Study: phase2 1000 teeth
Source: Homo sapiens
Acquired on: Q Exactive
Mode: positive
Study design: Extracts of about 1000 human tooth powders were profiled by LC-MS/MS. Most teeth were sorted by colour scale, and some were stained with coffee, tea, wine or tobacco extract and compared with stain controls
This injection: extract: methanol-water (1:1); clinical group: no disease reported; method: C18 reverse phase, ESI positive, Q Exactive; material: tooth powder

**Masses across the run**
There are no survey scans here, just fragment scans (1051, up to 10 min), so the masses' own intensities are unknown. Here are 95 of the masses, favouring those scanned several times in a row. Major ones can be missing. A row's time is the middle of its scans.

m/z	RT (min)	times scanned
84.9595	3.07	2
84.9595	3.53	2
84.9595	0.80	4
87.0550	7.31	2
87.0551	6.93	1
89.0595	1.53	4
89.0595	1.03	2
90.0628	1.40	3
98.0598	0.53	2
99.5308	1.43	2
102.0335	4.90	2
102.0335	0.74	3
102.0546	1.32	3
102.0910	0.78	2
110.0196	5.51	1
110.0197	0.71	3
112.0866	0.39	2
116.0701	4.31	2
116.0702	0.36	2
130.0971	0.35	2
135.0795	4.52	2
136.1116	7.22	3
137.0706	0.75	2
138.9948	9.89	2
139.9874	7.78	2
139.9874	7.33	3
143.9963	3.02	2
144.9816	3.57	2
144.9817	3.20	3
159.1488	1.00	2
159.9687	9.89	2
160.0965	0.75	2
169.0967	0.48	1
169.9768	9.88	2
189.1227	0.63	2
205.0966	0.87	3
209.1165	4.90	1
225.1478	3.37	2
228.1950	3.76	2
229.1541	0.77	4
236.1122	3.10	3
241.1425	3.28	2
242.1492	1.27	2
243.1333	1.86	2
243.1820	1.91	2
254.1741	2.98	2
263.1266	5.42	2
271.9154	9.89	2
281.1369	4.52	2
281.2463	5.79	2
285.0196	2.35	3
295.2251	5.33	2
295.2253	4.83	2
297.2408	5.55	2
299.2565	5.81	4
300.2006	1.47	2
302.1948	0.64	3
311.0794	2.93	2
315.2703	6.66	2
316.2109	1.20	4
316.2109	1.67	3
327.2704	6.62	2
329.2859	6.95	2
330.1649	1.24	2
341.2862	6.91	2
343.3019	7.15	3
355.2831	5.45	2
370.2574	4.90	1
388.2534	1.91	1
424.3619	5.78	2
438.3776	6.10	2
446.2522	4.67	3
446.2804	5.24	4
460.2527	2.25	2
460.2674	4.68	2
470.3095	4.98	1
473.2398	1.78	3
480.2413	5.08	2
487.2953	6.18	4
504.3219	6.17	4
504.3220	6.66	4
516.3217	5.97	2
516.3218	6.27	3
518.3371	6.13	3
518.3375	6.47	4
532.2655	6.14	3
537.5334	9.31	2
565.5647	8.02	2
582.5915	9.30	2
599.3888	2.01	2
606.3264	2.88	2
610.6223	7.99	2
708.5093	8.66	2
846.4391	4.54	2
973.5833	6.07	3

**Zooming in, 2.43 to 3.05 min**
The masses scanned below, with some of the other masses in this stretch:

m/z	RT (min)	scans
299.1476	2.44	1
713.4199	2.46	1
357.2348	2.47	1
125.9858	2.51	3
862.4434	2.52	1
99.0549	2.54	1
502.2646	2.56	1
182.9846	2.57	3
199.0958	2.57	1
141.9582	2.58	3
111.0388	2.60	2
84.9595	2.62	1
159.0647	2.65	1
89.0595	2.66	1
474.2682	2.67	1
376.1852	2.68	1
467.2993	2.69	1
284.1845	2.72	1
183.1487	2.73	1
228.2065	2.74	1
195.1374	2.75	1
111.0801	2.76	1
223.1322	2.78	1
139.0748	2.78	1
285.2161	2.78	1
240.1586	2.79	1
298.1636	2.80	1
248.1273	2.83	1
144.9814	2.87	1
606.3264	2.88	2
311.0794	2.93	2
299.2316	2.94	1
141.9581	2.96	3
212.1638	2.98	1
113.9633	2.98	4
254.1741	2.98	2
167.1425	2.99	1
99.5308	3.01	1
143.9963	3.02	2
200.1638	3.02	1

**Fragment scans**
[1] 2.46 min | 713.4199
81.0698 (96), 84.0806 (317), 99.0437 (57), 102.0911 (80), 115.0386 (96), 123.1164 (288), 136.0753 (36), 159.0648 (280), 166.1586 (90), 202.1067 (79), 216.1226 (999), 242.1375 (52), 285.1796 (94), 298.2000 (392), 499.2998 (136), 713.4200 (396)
Ion formula probably C36H61N2O12+. Estimated probability 0.67.
Assigned peaks:
m/z 713.4200 C36H61N2O12+ precursor
m/z 499.2998 C25H43N2O8+
m/z 298.2000 C16H28NO4+
m/z 285.1796 C14H25N2O4+
m/z 242.1375 C12H20NO4+
m/z 216.1226 C10H18NO4+
m/z 202.1067 C9H16NO4+
m/z 166.1586 C11H20N+
m/z 159.0648 C7H11O4+
m/z 123.1164 C9H15+
m/z 115.0386 C5H7O3+
m/z 102.0911 C5H12NO+
m/z 99.0437 C5H7O2+
m/z 84.0806 C5H10N+
m/z 81.0698 C6H9+

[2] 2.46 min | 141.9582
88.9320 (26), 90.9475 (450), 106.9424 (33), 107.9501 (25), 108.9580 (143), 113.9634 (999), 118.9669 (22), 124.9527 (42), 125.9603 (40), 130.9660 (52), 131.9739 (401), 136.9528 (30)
Likely inorganic or metal-containing ion. Estimated probability 0.80.

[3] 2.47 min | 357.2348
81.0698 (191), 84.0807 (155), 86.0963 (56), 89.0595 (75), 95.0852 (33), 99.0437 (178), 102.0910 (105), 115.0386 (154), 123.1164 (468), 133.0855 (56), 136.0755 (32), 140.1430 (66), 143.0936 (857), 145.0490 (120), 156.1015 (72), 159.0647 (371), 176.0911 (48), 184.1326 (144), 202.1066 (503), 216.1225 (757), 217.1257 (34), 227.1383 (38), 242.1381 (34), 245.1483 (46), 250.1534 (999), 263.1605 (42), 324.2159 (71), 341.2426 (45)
Small ions: 156.1015 C8H14NO2+, 140.1430 C9H18N+, 133.0855 C6H13O3+, 123.1164 C9H15+, 115.0386 C5H7O3+, 102.0910 C5H12NO+, 99.0437 C5H7O2+, 89.0595 C4H9O2+, 86.0963 C5H12N+, 84.0807 C5H10N+, 81.0698 C6H9+. Commonly read as 84.0807 (lysine or pipecolate immonium), though other structures fit. No confident formula. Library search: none.

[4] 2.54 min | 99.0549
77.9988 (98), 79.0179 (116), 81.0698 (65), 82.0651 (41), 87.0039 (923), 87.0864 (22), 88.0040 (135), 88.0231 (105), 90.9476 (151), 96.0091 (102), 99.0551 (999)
Ion formula probably C4H7N2O+.

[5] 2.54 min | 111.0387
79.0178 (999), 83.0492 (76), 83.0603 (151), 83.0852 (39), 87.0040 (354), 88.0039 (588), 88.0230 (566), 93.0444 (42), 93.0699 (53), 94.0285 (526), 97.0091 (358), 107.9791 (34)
No confident formula. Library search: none.

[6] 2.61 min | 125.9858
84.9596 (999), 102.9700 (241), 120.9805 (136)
Probably not a sample metabolite as such: calcium adduct ion, CaC3H4NO2+. Estimated probability 0.65.

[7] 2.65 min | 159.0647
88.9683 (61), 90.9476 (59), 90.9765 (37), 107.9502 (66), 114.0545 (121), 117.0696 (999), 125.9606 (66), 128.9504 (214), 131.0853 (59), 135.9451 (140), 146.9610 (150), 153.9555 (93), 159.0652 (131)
Composition C7H11O4+; not identified further. A better scan would help confirm this. Much of the strong signal is not assigned to this ion.

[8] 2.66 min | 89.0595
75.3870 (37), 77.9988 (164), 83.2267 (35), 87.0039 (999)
Ion formula probably C4H9O2+. A better scan would help confirm this.

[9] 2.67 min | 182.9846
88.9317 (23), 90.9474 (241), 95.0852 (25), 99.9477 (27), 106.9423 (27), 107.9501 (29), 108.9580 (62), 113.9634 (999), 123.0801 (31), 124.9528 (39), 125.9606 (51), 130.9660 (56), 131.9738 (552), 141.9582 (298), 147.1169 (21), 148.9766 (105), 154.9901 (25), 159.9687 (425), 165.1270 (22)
Likely inorganic or metal-containing ion. Estimated probability 0.80.

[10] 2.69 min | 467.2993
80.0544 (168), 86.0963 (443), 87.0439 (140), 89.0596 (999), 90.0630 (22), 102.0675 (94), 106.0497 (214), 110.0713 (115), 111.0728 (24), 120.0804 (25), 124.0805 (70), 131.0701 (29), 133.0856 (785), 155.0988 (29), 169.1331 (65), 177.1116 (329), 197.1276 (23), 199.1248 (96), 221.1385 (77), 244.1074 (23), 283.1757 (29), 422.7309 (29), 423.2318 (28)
Small ions: 169.1331 C9H17N2O+, 133.0856 C6H13O3+, 106.0497 C3H8NO3+, 89.0596 C4H9O2+, 87.0439 C4H7O2+, 86.0963 C5H12N+. Commonly read as 133.0856 (polyethylene glycol unit), 89.0596 (polyethylene glycol unit), 86.0963 (leucine or isoleucine immonium), though other structures fit. No confident formula. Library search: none.

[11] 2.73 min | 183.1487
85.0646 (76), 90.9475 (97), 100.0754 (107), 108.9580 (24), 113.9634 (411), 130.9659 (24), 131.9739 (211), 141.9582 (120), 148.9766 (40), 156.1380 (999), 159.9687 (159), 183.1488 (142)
Ion C10H19N2O+, likely [M+H]+ of C10H18N2O; structure open. Estimated probability 0.89.
Assigned peaks:
m/z 183.1488 C10H19N2O+ precursor
m/z 156.1380 C9H18NO+ loss of HCN
m/z 100.0754 C5H10NO+ loss of C5H9N
m/z 85.0646 C5H9O+ loss of C5H10N2

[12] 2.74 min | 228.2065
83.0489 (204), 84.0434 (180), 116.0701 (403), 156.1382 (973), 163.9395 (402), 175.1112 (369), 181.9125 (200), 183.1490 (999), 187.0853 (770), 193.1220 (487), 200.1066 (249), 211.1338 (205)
Ion formula probably C12H26N3O+. A better scan would help confirm this.

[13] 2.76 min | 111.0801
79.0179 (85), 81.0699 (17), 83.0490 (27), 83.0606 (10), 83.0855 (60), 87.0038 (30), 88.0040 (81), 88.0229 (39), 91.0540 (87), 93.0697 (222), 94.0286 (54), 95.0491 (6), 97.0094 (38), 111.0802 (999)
Ion C7H11O+, likely [M+H]+ of C7H10O; structure open.

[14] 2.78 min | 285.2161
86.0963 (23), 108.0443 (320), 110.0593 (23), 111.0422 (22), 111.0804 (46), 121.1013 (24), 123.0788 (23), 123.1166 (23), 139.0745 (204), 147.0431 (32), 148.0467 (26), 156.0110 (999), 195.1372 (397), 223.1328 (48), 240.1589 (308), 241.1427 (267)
Ion formula probably C15H29N2O3+. This ion alone may not settle the call.

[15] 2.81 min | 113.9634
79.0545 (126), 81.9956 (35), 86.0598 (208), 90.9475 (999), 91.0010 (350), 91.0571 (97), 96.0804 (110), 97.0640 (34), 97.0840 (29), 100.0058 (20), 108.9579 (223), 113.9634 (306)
No confident formula. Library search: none.

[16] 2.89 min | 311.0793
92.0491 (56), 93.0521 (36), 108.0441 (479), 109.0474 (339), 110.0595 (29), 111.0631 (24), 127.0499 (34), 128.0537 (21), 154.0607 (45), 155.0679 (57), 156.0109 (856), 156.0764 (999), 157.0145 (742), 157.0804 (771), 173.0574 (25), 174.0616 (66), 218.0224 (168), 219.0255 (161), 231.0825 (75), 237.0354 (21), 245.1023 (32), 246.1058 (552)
Likely Sulfadimethoxine, COc1cc(NS(=O)(=O)c2ccc(N)cc2)nc(OC)n1 (C12H14N4O4S, [M+H]+). Estimated probability 0.71. Likely class: Benzene and substituted derivatives.
Assigned peaks:
m/z 218.0224 C6H8N3O4S+ (*S(=O)(=O)Nc1cc(OC)nc(OC)n1)
m/z 156.0764 C6H10N3O2+ (*Nc1cc(OC)nc(OC)n1)
m/z 156.0109 C6H6NO2S+ (*S(=O)(=O)c1ccc(N)cc1)
m/z 154.0607 C6H8N3O2+ (*Nc1cc(OC)nc(OC)n1)
m/z 108.0441 C6H6NO+
m/z 92.0491 C6H6N+ (*c1ccc(N)cc1)
Chance of each structure for C12H14N4O4S [M+H]+:
Sulfadimethoxine, COc1cc(NS(=O)(=O)c2ccc(N)cc2)nc(OC)n1: 0.71
sulphamoprine, COc1cc(OC)nc(NS(=O)(=O)c2ccc(N)cc2)n1: 0.17
Sulfadoxine, COc1ncnc(NS(=O)(=O)c2ccc(N)cc2)c1OC: 0.06
none of these: 0.06

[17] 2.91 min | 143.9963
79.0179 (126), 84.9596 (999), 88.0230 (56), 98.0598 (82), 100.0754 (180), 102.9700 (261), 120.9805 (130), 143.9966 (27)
Probably not a sample metabolite as such: calcium adduct ion, CaC3H6NO3+. Estimated probability 0.58.

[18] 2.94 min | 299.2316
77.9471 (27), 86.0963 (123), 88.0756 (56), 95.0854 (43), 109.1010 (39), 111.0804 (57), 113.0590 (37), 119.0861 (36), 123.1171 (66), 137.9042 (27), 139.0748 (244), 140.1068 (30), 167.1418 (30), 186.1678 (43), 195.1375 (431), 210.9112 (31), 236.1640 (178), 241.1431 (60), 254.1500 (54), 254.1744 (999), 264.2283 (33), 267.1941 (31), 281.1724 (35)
Mass differences fit C2H7N to 254.1744. Formula candidates: C16H31N2O3+, score 0.58. The first would be C16H30N2O3 as [M+H]+. Assuming C16H31N2O3+: assigned ions: 254.1744 C14H24NO3+, 236.1640 C14H22NO2+, 195.1375 C12H19O2+, 139.0748 C8H11O2+, 123.1171 C9H15+, 111.0804 C7H11O+, 95.0854 C7H11+, 88.0756 C4H10NO+, 86.0963 C5H12N+. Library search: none.

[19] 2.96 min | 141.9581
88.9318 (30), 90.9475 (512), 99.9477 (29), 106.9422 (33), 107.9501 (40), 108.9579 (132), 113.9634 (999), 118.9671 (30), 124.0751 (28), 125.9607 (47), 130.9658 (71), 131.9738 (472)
Likely inorganic or metal-containing ion. Estimated probability 0.80.

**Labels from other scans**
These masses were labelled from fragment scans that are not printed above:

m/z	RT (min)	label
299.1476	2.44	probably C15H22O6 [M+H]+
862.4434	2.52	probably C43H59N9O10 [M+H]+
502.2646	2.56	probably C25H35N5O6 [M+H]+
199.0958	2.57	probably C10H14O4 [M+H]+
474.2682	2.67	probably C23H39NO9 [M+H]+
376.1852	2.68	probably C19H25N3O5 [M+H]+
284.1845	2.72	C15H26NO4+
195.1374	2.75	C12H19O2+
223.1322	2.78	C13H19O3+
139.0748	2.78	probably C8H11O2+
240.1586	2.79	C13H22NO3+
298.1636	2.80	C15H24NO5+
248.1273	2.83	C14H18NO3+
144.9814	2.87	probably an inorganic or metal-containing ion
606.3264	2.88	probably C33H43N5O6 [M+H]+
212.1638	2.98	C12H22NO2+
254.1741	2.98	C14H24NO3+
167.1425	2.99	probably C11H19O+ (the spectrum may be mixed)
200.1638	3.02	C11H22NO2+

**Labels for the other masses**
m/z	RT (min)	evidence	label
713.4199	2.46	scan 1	tentatively C36H61N2O12+
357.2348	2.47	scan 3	unassigned
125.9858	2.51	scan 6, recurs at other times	probably a calcium adduct ion (perhaps background, or a peak's tail)
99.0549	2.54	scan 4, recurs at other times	tentatively C4H7N2O+ (perhaps background, or a peak's tail)
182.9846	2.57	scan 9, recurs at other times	probably an inorganic or metal-containing ion (perhaps background, or a peak's tail)
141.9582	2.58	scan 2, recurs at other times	probably an inorganic or metal-containing ion (perhaps background, or a peak's tail)
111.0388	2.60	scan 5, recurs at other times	unassigned (perhaps background, or a peak's tail)
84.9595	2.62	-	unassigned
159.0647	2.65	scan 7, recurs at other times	probably C7H11O4+ (the spectrum may be mixed) (perhaps background, or a peak's tail)
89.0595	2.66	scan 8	tentatively C4H9O2+
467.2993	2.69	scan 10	unassigned
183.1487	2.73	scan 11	probably C10H18N2O [M+H]+
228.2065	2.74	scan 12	tentatively C12H26N3O+
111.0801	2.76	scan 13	probably C7H10O [M+H]+
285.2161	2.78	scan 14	tentatively C15H29N2O3+
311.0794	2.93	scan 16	likely Sulfadimethoxine, C12H14N4O4S [M+H]+, often an added standard
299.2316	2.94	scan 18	unassigned
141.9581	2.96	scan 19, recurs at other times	probably an inorganic or metal-containing ion (perhaps background, or a peak's tail)
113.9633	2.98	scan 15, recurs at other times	unassigned (perhaps background, or a peak's tail)
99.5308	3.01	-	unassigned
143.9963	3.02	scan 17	probably a calcium adduct ion